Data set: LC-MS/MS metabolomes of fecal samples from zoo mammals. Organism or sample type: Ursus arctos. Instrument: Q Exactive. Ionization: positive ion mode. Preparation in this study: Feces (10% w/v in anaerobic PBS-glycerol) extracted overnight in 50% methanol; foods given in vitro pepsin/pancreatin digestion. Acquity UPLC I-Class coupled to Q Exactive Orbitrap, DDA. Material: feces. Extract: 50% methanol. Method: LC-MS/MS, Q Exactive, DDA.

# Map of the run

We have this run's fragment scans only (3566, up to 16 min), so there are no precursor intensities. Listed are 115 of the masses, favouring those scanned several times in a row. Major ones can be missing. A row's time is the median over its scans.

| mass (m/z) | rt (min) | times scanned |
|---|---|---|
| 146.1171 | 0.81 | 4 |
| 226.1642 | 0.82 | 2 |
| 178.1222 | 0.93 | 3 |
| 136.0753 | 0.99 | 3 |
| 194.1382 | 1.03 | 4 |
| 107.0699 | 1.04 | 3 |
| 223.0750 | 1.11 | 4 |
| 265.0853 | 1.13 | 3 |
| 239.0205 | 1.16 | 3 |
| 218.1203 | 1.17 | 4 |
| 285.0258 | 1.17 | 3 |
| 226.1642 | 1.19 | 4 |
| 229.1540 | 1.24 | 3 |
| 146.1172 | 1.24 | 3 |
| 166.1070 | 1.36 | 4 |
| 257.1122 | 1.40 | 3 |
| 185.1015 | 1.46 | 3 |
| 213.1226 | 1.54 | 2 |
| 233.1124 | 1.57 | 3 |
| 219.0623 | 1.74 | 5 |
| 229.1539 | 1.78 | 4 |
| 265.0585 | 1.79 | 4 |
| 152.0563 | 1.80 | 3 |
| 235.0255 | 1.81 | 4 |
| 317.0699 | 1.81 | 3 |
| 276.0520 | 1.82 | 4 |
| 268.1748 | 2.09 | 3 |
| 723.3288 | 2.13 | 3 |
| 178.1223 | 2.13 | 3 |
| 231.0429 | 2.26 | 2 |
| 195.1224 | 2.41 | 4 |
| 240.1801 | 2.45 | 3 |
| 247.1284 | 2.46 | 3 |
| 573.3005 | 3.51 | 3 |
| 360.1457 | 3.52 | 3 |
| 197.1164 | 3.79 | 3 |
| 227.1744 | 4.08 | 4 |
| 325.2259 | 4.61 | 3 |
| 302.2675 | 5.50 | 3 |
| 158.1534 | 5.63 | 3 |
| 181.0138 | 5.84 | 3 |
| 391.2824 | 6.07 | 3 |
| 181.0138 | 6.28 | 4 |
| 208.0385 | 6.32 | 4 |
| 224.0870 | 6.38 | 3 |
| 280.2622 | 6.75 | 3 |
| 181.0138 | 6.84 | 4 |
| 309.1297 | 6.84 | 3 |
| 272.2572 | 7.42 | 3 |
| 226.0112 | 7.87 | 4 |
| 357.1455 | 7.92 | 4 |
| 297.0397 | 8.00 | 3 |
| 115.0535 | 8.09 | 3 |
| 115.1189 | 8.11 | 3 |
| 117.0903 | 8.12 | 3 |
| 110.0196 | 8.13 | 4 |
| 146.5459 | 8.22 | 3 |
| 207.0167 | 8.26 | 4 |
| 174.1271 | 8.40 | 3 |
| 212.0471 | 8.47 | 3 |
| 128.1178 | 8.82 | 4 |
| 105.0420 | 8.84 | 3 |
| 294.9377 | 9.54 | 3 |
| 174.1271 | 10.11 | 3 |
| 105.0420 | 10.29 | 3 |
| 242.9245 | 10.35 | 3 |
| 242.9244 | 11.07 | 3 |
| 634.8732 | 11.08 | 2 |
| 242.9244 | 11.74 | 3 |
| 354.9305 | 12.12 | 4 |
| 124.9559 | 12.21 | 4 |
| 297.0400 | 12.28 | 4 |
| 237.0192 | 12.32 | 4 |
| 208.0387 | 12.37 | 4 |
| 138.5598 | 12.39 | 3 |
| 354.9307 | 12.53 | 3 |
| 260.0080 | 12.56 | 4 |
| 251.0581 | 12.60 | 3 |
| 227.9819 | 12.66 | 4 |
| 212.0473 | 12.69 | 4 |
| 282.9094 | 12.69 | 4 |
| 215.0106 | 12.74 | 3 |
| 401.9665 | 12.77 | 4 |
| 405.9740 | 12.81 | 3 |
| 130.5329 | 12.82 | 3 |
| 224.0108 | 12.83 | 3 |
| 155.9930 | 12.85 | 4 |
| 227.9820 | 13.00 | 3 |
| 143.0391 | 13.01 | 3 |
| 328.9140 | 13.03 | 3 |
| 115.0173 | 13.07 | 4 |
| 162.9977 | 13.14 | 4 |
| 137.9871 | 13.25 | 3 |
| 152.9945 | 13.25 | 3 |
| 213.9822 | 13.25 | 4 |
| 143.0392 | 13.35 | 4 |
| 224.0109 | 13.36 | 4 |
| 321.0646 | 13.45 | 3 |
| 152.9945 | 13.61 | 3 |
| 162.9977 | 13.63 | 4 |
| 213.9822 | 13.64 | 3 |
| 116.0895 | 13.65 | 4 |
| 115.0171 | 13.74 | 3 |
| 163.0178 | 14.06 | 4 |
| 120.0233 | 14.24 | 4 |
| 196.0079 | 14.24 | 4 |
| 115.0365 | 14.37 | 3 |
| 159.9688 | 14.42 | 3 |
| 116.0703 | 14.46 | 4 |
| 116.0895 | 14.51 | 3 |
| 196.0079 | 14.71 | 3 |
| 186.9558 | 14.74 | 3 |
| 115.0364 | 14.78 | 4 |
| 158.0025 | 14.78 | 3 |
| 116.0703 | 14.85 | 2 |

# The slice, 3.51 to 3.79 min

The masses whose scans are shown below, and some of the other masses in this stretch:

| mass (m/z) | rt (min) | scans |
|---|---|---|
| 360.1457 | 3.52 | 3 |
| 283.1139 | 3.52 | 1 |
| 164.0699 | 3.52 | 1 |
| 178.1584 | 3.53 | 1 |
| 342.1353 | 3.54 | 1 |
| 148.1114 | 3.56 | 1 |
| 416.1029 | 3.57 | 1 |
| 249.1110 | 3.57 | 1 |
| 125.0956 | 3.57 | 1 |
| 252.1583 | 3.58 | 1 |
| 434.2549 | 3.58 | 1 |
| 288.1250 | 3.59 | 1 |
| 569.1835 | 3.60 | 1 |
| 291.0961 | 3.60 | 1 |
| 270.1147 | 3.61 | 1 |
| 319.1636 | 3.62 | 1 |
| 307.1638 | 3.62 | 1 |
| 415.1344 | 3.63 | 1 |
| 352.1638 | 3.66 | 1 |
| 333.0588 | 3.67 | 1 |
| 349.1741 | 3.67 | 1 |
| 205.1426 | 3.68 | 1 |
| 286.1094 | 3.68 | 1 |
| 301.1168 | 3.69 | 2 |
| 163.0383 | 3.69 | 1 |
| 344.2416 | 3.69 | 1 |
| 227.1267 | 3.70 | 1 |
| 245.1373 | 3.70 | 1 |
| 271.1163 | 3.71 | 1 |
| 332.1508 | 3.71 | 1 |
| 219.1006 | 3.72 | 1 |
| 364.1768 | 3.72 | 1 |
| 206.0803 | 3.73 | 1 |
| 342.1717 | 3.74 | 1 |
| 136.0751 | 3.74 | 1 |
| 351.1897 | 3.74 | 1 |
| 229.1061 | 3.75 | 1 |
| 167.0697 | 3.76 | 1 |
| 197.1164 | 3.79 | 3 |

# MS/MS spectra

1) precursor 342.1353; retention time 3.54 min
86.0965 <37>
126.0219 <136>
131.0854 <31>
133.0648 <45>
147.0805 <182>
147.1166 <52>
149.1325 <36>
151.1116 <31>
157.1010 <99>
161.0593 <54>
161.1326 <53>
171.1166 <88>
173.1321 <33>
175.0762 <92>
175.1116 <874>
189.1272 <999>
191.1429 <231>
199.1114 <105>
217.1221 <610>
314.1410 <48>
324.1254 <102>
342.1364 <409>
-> Ion formula C16H24NO5S+; adduct and structure open. Confidence 0.98.
Peaks: m/z 342.1364 C16H24NO5S+ (precursor); m/z 324.1254 C16H22NO4S+ loss of H2O; m/z 314.1410 C15H24NO4S+ loss of CO; m/z 217.1221 C14H17O2+ loss of C2H7NO3S; m/z 199.1114 C14H15O+; m/z 191.1429 C13H19O+ loss of C3H5NO4S; m/z 189.1272 C13H17O+ loss of C3H7NO4S; m/z 175.1116 C12H15O+ loss of C4H9NO4S; m/z 175.0762 C11H11O2+ loss of C5H13NO3S; m/z 171.1166 C13H15+ loss of C3H9NO5S; m/z 161.1326 C12H17+ loss of C4H7NO5S; m/z 161.0593 C10H9O2+ loss of C6H15NO3S; m/z 157.1010 C12H13+ loss of C4H11NO5S; m/z 147.1166 C11H15+ loss of C5H9NO5S; m/z 147.0805 C10H11O+ loss of C6H13NO4S; m/z 133.0648 C9H9O+; m/z 126.0219 C2H8NO3S+

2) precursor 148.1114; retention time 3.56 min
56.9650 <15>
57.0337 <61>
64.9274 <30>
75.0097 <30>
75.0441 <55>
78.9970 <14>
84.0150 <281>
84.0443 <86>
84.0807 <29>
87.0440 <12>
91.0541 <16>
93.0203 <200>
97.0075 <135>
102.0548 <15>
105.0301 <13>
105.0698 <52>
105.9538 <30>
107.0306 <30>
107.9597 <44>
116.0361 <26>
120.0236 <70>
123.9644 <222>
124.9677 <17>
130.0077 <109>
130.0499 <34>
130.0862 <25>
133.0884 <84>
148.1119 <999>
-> Tentative composition C10H14N+. Another ion of the same compound would help confirm this.

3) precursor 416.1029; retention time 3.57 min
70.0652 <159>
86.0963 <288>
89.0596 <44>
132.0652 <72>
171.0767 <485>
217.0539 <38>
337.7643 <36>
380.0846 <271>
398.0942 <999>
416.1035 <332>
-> Ion C14H18N5O10+; neutral C14H17N5O10, RDBE 9; structure open.
Peaks: m/z 416.1035 C14H18N5O10+ (precursor); m/z 398.0942 C14H16N5O9+ loss of H2O; m/z 380.0846 C14H14N5O8+ loss of 2 H2O; m/z 171.0767 C7H11N2O3+; m/z 132.0652 C5H10NO3+; m/z 89.0596 C4H9O2+; m/z 86.0963 C5H12N+; m/z 70.0652 C4H8N+

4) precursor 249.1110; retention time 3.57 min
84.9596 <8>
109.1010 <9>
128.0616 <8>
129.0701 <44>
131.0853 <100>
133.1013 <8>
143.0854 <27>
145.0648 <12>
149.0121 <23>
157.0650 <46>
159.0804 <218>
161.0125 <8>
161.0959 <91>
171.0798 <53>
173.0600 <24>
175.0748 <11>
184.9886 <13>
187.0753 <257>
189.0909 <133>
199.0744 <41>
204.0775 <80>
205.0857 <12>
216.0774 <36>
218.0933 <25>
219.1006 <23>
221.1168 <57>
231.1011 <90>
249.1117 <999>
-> Ion formula C14H17O4+; adduct and structure open. Confidence 1.00.
Peaks: m/z 249.1117 C14H17O4+ (precursor); m/z 231.1011 C14H15O3+ loss of H2O; m/z 221.1168 C13H17O3+ loss of CO; m/z 219.1006 C13H15O3+ loss of CH2O; m/z 216.0774 C13H12O3+•; m/z 205.0857 C12H13O3+ loss of C2H4O; m/z 204.0775 C12H12O3+•; m/z 199.0744 C13H11O2+; m/z 189.0909 C12H13O2+ loss of C2H4O2; m/z 187.0753 C12H11O2+ loss of C2H6O2; m/z 175.0748 C11H11O2+ loss of C3H6O2; m/z 173.0600 C11H9O2+ loss of C3H8O2; m/z 171.0798 C12H11O+ loss of C2H6O3; m/z 161.0959 C11H13O+ loss of C3H4O3; m/z 159.0804 C11H11O+ loss of C3H6O3; m/z 157.0650 C11H9O+ loss of C3H8O3; m/z 145.0648 C10H9O+ loss of C4H8O3; m/z 143.0854 C11H11+ loss of C3H6O4; m/z 131.0853 C10H11+ loss of C4H6O4; m/z 129.0701 C10H9+ loss of C4H8O4

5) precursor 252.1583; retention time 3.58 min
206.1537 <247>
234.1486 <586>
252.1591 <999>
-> Ion C14H22NO3+, likely [M+H]+ of C14H21NO3; structure open. Confidence 0.91.
Peaks: m/z 252.1591 C14H22NO3+ (precursor); m/z 234.1486 C14H20NO2+ loss of H2O; m/z 206.1537 C13H20NO+ loss of CH2O2
Ranked candidates for C14H21NO3 [M+H]+: (2,3-dimethoxyphenyl)-piperidin-4-ylmethanol, COc1cccc(C(O)C2CCNCC2)c1OC 6%; CCCCN1CCC2C=CCC(C(=O)O)C2C1=O 3%; CCN1C(=O)C2C3CC4C(OC1(C(C)C)C42)C3O 3%; not listed 88%

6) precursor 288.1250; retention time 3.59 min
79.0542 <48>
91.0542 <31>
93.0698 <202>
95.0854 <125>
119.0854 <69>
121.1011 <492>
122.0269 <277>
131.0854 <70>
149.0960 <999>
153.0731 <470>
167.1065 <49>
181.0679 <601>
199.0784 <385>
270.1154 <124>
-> Ion formula C13H22NO4S+; adduct and structure open. Confidence 0.99.
Peaks: m/z 270.1154 C13H20NO3S+ loss of H2O; m/z 199.0784 C10H15O2S+ loss of C3H7NO2; m/z 181.0679 C10H13OS+ loss of C3H9NO3; m/z 167.1065 C10H15O2+ loss of C3H7NO2S; m/z 153.0731 C9H13S+ loss of C4H9NO4; m/z 149.0960 C10H13O+ loss of C3H9NO3S; m/z 131.0854 C10H11+; m/z 122.0269 C3H8NO2S+ loss of C10H14O2; m/z 121.1011 C9H13+ loss of C4H9NO4S; m/z 119.0854 C9H11+ loss of C4H11NO4S; m/z 95.0854 C7H11+ loss of C6H11NO4S; m/z 93.0698 C7H9+ loss of C6H13NO4S; m/z 79.0542 C6H7+

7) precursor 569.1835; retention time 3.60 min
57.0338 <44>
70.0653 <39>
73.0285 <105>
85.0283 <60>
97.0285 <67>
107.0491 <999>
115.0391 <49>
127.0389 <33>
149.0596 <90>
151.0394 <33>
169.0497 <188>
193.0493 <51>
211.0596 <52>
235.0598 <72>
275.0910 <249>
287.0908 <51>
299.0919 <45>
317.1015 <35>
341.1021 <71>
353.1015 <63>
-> Ion formula C26H33O14+; adduct and structure open. Confidence 1.00. Class: Flavonoids.
Peaks: m/z 341.1021 C19H17O6+; m/z 299.0919 C17H15O5+; m/z 287.0908 C16H15O5+; m/z 275.0910 C15H15O5+; m/z 235.0598 C12H11O5+; m/z 211.0596 C10H11O5+; m/z 193.0493 C10H9O4+; m/z 169.0497 C8H9O4+; m/z 149.0596 C9H9O2+; m/z 115.0391 C5H7O3+; m/z 107.0491 C7H7O+; m/z 97.0285 C5H5O2+; m/z 85.0283 C4H5O2+; m/z 73.0285 C3H5O2+; m/z 57.0338 C3H5O+

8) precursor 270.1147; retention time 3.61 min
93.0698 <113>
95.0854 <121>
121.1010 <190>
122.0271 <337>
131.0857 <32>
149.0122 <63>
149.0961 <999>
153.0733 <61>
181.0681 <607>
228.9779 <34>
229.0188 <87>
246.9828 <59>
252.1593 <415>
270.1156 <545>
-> Ion formula C13H20NO3S+; adduct and structure open. Confidence 0.98.
Peaks: m/z 270.1156 C13H20NO3S+ (precursor); m/z 181.0681 C10H13OS+ loss of C3H7NO2; m/z 153.0733 C9H13S+ loss of C4H7NO3; m/z 149.0961 C10H13O+ loss of C3H7NO2S; m/z 122.0271 C3H8NO2S+ loss of C10H12O; m/z 121.1010 C9H13+ loss of C4H7NO3S; m/z 95.0854 C7H11+ loss of C6H9NO3S; m/z 93.0698 C7H9+ loss of C6H11NO3S

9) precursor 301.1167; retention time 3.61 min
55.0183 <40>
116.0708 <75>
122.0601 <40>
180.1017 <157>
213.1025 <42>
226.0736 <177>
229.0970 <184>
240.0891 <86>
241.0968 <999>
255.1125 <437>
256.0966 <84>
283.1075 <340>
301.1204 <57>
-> Ion C16H17N2O4+, likely [M+H]+ of C16H16N2O4; structure open. Confidence 0.90.
Peaks: m/z 301.1204 C16H17N2O4+ (precursor); m/z 283.1075 C16H15N2O3+ loss of H2O; m/z 256.0966 C15H14NO3+ loss of CH3NO; m/z 255.1125 C15H15N2O2+ loss of CH2O2; m/z 241.0968 C14H13N2O2+ loss of C2H4O2; m/z 229.0970 C13H13N2O2+ loss of C3H4O2; m/z 226.0736 C13H10N2O2+•; m/z 213.1025 C13H13N2O+ loss of C3H4O3; m/z 180.1017 C10H14NO2+ loss of C6H3NO2; m/z 116.0708 C5H10NO2+ loss of C11H7NO2; m/z 55.0183 C3H3O+
Ranked candidates for C16H16N2O4 [M+H]+: C=CC1=C(C)C(=CC2=NC(=O)C(CCC(=O)O)=C2C)NC1=O 10%; not listed 90%

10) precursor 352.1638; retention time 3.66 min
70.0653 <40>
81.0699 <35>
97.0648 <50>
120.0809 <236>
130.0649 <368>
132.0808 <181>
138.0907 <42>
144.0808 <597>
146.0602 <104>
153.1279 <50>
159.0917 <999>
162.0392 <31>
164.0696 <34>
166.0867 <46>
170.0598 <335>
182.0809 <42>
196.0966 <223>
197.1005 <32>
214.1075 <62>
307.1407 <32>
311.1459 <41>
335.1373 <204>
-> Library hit: Trp-Phe; C20H21N3O3; [M+H]+; NC(Cc1c[nH]c2ccccc12)C(=O)NC(Cc1ccccc1)C(=O)O.
Peaks: m/z 170.0598 C11H8NO+ loss of C9H14N2O2; m/z 166.0867 C9H12NO2+ from *NC(Cc1ccccc1)C(=O)O; m/z 159.0917 C10H11N2+ tryptophan immonium; m/z 146.0602 C9H8NO+; m/z 144.0808 C10H10N+; m/z 132.0808 C9H10N+ from *Cc1c[nH]c2ccccc12; m/z 130.0649 C9H8N+ indolylmethyl (quinolinium); m/z 120.0809 C8H10N+ phenylalanine immonium

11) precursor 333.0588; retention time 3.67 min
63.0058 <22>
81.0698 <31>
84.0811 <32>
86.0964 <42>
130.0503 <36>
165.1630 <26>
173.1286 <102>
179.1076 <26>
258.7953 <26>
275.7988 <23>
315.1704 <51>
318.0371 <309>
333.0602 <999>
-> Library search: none. No formula scored well. Fragments with one fitting formula: 130.0503 C5H8NO3+, 86.0964 C5H12N+, 84.0811 C5H10N+, 81.0698 C6H9+.

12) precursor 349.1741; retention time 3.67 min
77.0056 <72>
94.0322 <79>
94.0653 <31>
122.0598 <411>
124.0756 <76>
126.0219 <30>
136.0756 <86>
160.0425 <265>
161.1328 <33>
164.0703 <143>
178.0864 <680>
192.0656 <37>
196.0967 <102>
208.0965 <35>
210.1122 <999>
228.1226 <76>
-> Tentative composition C18H25N2O5+. Confidence 0.78.
Peaks: m/z 228.1226 C11H18NO4+ loss of C7H7NO; m/z 210.1122 C11H16NO3+ loss of C7H9NO2; m/z 196.0967 C10H14NO3+ loss of C8H11NO2; m/z 178.0864 C10H12NO2+ loss of C8H13NO3; m/z 164.0703 C9H10NO2+ loss of C9H15NO3; m/z 136.0756 C8H10NO+; m/z 124.0756 C7H10NO+; m/z 122.0598 C7H8NO+

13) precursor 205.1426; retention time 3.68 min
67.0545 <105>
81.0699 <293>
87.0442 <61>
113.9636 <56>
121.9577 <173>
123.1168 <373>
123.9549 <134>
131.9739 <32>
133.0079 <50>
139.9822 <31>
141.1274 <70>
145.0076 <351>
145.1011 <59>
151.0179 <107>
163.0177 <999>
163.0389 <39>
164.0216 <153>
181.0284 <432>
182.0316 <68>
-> Ion C10H21O4+, likely [M+H]+ of C10H20O4; structure open. Much of the strong signal is not assigned to this ion.

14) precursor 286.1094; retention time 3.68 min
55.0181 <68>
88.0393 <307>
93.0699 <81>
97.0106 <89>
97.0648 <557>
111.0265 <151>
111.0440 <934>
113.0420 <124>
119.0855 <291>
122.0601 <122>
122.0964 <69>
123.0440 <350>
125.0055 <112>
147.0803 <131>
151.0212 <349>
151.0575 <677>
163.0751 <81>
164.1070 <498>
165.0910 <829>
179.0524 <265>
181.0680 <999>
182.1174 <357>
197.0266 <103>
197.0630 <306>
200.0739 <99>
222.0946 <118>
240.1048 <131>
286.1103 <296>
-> Ion C13H20NO4S+, likely [M+H]+ of C13H19NO4S; structure open. Confidence 0.71.
Peaks: m/z 286.1103 C13H20NO4S+ (precursor); m/z 240.1048 C12H18NO2S+ loss of CH2O2; m/z 222.0946 C12H16NOS+ loss of CH2O2 + H2O; m/z 200.0739 C9H14NO2S+ loss of C4H6O2; m/z 197.0630 C10H13O2S+ loss of C3H7NO2; m/z 197.0266 C9H9O3S+ loss of C4H11NO; m/z 182.1174 C10H16NO2+ loss of C3H4O2S; m/z 181.0680 C10H13OS+ loss of C3H7NO3; m/z 179.0524 C10H11OS+ loss of C3H9NO3; m/z 165.0910 C10H13O2+ loss of C3H7NO2S; m/z 164.1070 C10H14NO+ loss of C3H6O3S; m/z 163.0751 C10H11O2+ loss of C3H9NO2S; m/z 151.0575 C9H11S+ loss of C4H9NO4; m/z 151.0212 C8H7OS+ loss of C5H13NO3; m/z 147.0803 C10H11O+ loss of C3H9NO3S; m/z 125.0055 C6H5OS+ loss of C7H15NO3; m/z 123.0440 C7H7O2+ loss of C6H13NO2S; m/z 122.0964 C8H12N+ loss of C5H8O4S; m/z 122.0601 C7H8NO+ loss of C6H12O3S; m/z 119.0855 C9H11+ loss of C4H9NO4S; m/z 113.0420 C6H9S+ loss of C7H11NO4; m/z 111.0440 C6H7O2+ loss of C7H13NO2S; m/z 111.0265 C6H7S+ loss of C7H13NO4; m/z 97.0648 C6H9O+ loss of C7H11NO3S; m/z 97.0106 C5H5S+ loss of C8H15NO4; m/z 93.0699 C7H9+ loss of C6H11NO4S; m/z 88.0393 C3H6NO2+ loss of C10H14O2S; m/z 55.0181 C3H3O+

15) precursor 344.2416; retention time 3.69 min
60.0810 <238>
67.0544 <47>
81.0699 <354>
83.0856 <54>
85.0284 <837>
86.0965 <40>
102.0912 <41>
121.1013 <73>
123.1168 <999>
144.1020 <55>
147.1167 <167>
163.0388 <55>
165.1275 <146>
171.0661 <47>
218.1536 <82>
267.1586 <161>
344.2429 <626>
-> [M+H]+ of CAR 11:1;O, C18H33NO5 (rule-based lipid annotation).
Peaks: m/z 344.2429 C18H34NO5+ (precursor); m/z 267.1586 C15H23O4+; m/z 165.1275 C11H17O+ loss of C7H17NO4; m/z 163.0388 C9H7O3+; m/z 147.1167 C11H15+; m/z 144.1020 C7H14NO2+; m/z 123.1168 C9H15+; m/z 121.1013 C9H13+; m/z 102.0912 C5H12NO+; m/z 86.0965 C5H12N+; m/z 85.0284 C4H5O2+; m/z 83.0856 C6H11+; m/z 81.0699 C6H9+; m/z 67.0544 C5H7+; m/z 60.0810 C3H10N+

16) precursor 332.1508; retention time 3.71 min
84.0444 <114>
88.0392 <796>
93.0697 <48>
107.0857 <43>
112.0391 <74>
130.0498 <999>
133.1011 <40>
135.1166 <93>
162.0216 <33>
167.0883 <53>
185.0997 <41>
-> Ion C15H26NO5S+, likely [M+H]+ of C15H25NO5S; structure open. Confidence 0.84.
Peaks: m/z 185.0997 C10H17OS+ loss of C5H9NO4; m/z 167.0883 C10H15S+ loss of C5H11NO5; m/z 135.1166 C10H15+ loss of C5H11NO5S; m/z 133.1011 C10H13+ loss of C5H13NO5S; m/z 130.0498 C5H8NO3+; m/z 112.0391 C5H6NO2+; m/z 107.0857 C8H11+; m/z 93.0697 C7H9+; m/z 88.0392 C3H6NO2+; m/z 84.0444 C4H6NO+

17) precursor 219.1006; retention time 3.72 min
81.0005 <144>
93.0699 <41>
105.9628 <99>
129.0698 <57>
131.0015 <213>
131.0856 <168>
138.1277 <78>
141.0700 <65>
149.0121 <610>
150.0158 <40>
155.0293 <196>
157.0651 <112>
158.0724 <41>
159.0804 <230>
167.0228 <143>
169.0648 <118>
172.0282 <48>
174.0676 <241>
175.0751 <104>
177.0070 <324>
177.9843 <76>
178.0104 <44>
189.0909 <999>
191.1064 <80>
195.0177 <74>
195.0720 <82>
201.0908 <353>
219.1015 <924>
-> Ion formula C13H15O3+; adduct and structure open. Confidence 1.00.
Peaks: m/z 219.1015 C13H15O3+ (precursor); m/z 201.0908 C13H13O2+ loss of H2O; m/z 191.1064 C12H15O2+ loss of CO; m/z 189.0909 C12H13O2+ loss of CH2O; m/z 175.0751 C11H11O2+ loss of C2H4O; m/z 174.0676 C11H10O2+•; m/z 169.0648 C12H9O+; m/z 159.0804 C11H11O+ loss of C2H4O2; m/z 157.0651 C11H9O+ loss of C2H6O2; m/z 141.0700 C11H9+ loss of C2H6O3; m/z 131.0856 C10H11+ loss of C3H4O3; m/z 129.0698 C10H9+ loss of C3H6O3; m/z 93.0699 C7H9+ loss of C6H6O3
Ranked candidates for C13H16O4 [M+H-H2O]+: COc1cc(C2OCC3COCC32)ccc1O 23%; COc1cc(C23COCC2COC3)ccc1O 8%; CC(=O)c1ccc2c(c1)C(O)C(C(C)(C)O)O2 4%; not listed 65%

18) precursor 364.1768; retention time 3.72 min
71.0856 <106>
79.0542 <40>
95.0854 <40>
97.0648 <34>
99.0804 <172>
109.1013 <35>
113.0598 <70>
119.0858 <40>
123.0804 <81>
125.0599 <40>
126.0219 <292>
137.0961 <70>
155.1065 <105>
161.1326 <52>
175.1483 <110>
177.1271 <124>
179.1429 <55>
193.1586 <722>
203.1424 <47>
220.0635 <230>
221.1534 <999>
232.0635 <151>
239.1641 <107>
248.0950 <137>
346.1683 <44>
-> Ion C16H30NO6S+, likely [M+H]+ of C16H29NO6S; structure open. Confidence 0.92. Class: Fatty Acyls.
Peaks: m/z 346.1683 C16H28NO5S+ loss of H2O; m/z 248.0950 C10H18NO4S+ loss of C6H12O2; m/z 239.1641 C14H23O3+ loss of C2H7NO3S; m/z 232.0635 C9H14NO4S+ loss of C7H16O2; m/z 221.1534 C14H21O2+; m/z 220.0635 C8H14NO4S+ loss of C8H16O2; m/z 203.1424 C14H19O+; m/z 193.1586 C13H21O+ loss of C3H9NO5S; m/z 179.1429 C12H19O+ loss of C4H11NO5S; m/z 177.1271 C12H17O+; m/z 175.1483 C13H19+; m/z 161.1326 C12H17+; m/z 155.1065 C9H15O2+; m/z 137.0961 C9H13O+; m/z 126.0219 C2H8NO3S+; m/z 125.0599 C7H9O2+; m/z 123.0804 C8H11O+; m/z 113.0598 C6H9O2+; m/z 99.0804 C6H11O+; m/z 95.0854 C7H11+; m/z 79.0542 C6H7+; m/z 71.0856 C5H11+
Ranked candidates for C16H29NO6S [M+H]+: CCCCCC(=O)CCC(=O)CCCCC(=O)NCCS(=O)(=O)O (in silico) 15%; CCCCCC(=O)CCCC(=O)CCCC(=O)NCCS(=O)(=O)O (in silico) 3%; not listed 82%

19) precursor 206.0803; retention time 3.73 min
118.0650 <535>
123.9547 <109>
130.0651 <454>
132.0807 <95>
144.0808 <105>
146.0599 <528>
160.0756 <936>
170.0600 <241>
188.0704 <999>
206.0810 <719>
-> [M+H]+ of Indolelactic acid (C11H11NO3); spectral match. O=C(O)C(O)Cc1c[nH]c2ccccc12 Stereochemistry is not determined.
Peaks: m/z 206.0810 C11H12NO3+ (precursor); m/z 188.0704 C11H10NO2+ loss of H2O; m/z 170.0600 C11H8NO+ loss of 2 H2O; m/z 160.0756 C10H10NO+ loss of CH2O2; m/z 146.0599 C9H8NO+ loss of C2H4O2; m/z 144.0808 C10H10N+ loss of CH2O3; m/z 132.0807 C9H10N+ from *Cc1c[nH]c2ccccc12; m/z 130.0651 C9H8N+ indolylmethyl (quinolinium); m/z 118.0650 C8H8N+ from *c1c[nH]c2ccccc12

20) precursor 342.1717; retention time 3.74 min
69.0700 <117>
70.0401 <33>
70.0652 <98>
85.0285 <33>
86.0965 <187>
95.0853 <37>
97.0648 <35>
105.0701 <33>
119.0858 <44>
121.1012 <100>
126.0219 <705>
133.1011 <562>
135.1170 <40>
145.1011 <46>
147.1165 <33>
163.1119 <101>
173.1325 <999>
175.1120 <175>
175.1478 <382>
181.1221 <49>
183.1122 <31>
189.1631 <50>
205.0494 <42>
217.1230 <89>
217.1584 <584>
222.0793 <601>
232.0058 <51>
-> Tentative composition C17H28NO4S+. Confidence 0.78.
Peaks: m/z 222.0793 C8H16NO4S+ loss of C9H12; m/z 217.1584 C15H21O+ loss of C2H7NO3S; m/z 217.1230 C14H17O2+; m/z 189.1631 C14H21+ loss of C3H7NO4S; m/z 181.1221 C11H17O2+ loss of C6H11NO2S; m/z 175.1478 C13H19+ loss of C4H9NO4S; m/z 175.1120 C12H15O+ loss of C5H13NO3S; m/z 173.1325 C13H17+ loss of C4H11NO4S; m/z 163.1119 C11H15O+ loss of C6H13NO3S; m/z 145.1011 C11H13+ loss of C6H15NO4S; m/z 135.1170 C10H15+; m/z 133.1011 C10H13+; m/z 126.0219 C2H8NO3S+; m/z 121.1012 C9H13+; m/z 119.0858 C9H11+; m/z 86.0965 C5H12N+; m/z 70.0652 C4H8N+; m/z 69.0700 C5H9+

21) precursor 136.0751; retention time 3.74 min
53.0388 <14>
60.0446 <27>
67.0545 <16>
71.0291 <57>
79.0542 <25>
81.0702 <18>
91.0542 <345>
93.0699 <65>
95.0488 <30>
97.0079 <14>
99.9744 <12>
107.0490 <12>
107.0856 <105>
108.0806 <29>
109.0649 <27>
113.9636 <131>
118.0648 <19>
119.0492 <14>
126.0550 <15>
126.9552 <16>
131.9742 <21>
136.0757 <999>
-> Ion formula C8H10NO+; adduct and structure open. Confidence 1.00.
Peaks: m/z 136.0757 C8H10NO+ (precursor); m/z 118.0648 C8H8N+ loss of H2O; m/z 109.0649 C7H9O+ loss of HCN; m/z 108.0806 C7H10N+ loss of CO; m/z 95.0488 C6H7O+ loss of C2H3N; m/z 93.0699 C7H9+ loss of HNCO; m/z 91.0542 C7H7+ loss of CH3NO; m/z 81.0702 C6H9+ loss of C2HNO; m/z 79.0542 C6H7+ loss of C2H3NO; m/z 67.0545 C5H7+ loss of C3H3NO; m/z 60.0446 C2H6NO+ loss of C6H4

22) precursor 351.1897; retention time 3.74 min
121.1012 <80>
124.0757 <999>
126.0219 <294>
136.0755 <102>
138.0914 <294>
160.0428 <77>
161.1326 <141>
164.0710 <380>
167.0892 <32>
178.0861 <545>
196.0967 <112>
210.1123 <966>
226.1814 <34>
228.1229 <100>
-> Tentative composition C18H27N2O5+. Another ion of the same compound would help confirm this. Confidence 0.72.
Peaks: m/z 228.1229 C11H18NO4+ loss of C7H9NO; m/z 210.1123 C11H16NO3+ loss of C7H11NO2; m/z 196.0967 C10H14NO3+ loss of C8H13NO2; m/z 178.0861 C10H12NO2+ loss of C8H15NO3; m/z 164.0710 C9H10NO2+ loss of C9H17NO3; m/z 161.1326 C12H17+ loss of C6H10N2O5; m/z 138.0914 C8H12NO+; m/z 136.0755 C8H10NO+; m/z 124.0757 C7H10NO+; m/z 121.1012 C9H13+

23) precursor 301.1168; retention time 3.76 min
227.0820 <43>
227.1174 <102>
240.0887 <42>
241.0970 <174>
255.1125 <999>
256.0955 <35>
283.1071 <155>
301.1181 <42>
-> Ion C16H17N2O4+, likely [M+H]+ of C16H16N2O4; structure open. Confidence 0.85.
Peaks: m/z 301.1181 C16H17N2O4+ (precursor); m/z 283.1071 C16H15N2O3+ loss of H2O; m/z 255.1125 C15H15N2O2+ loss of CH2O2; m/z 241.0970 C14H13N2O2+ loss of C2H4O2; m/z 227.1174 C14H15N2O+ loss of C2H2O3; m/z 227.0820 C13H11N2O2+ loss of C3H6O2
Ranked candidates for C16H16N2O4 [M+H]+: C=CC1=C(C)C(=CC2=C(C)C(=CCC(=O)O)C(=O)N2)NC1=O (in silico) 5%; C=CC1=C(C)C(=O)NC1=CC1=C(C)C(=CCC(=O)O)C(=O)N1 (in silico) 5%; not listed 90%

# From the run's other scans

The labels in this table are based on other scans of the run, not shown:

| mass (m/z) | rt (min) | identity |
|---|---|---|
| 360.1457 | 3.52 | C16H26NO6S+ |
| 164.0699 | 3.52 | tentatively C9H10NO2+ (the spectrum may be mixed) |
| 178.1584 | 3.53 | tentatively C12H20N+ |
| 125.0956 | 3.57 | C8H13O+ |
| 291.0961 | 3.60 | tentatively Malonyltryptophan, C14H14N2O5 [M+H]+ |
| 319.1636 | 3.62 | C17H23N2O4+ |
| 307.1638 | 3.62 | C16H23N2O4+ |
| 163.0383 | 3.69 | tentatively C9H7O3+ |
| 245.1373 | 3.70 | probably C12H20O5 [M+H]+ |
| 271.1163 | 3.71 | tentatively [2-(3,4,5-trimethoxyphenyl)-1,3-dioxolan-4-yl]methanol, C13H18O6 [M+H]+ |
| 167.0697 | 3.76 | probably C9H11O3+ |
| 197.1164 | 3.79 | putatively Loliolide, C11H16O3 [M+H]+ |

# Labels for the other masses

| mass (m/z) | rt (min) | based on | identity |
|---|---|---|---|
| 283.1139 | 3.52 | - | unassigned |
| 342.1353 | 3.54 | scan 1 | C16H24NO5S+ |
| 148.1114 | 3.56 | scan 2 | tentatively C10H14N+ |
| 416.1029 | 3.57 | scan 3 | C14H18N5O10+ |
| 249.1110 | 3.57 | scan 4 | C14H17O4+ |
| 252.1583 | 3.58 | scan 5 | probably C14H21NO3 [M+H]+ |
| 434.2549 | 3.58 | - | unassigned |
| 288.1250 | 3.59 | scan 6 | C13H22NO4S+ |
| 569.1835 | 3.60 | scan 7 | C26H33O14+ |
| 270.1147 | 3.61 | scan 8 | C13H20NO3S+ |
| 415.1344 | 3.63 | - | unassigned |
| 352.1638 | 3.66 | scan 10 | putatively Trp-Phe, C20H21N3O3 [M+H]+ |
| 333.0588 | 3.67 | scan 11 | unassigned |
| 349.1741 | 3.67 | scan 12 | tentatively C18H25N2O5+ |
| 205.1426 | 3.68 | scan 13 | probably C10H20O4 [M+H]+ (the spectrum may be mixed) |
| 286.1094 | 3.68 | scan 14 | probably C13H19NO4S [M+H]+ |
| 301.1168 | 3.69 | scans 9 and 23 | probably C16H16N2O4 [M+H]+ |
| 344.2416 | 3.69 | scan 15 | CAR 11:1;O, C18H33NO5 [M+H]+ |
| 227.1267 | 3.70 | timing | probably [M+H-H2O]+ of the molecule that gives 245.1373 (C12H20O5) |
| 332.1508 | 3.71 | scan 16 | probably C15H25NO5S [M+H]+ |
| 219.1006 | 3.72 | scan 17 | C13H15O3+ |
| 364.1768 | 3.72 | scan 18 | probably C16H29NO6S [M+H]+ |
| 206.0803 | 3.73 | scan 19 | putatively Indolelactic acid, C11H11NO3 [M+H]+ |
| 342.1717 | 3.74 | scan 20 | tentatively C17H28NO4S+ |
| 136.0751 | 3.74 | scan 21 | C8H10NO+ |
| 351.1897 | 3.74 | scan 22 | tentatively C18H27N2O5+ |
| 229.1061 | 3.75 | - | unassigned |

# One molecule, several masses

- At 3.70 min, 2 masses probably come from one molecule, C12H20O5: 245.1373 [M+H]+ and 227.1267 [M+H-H2O]+.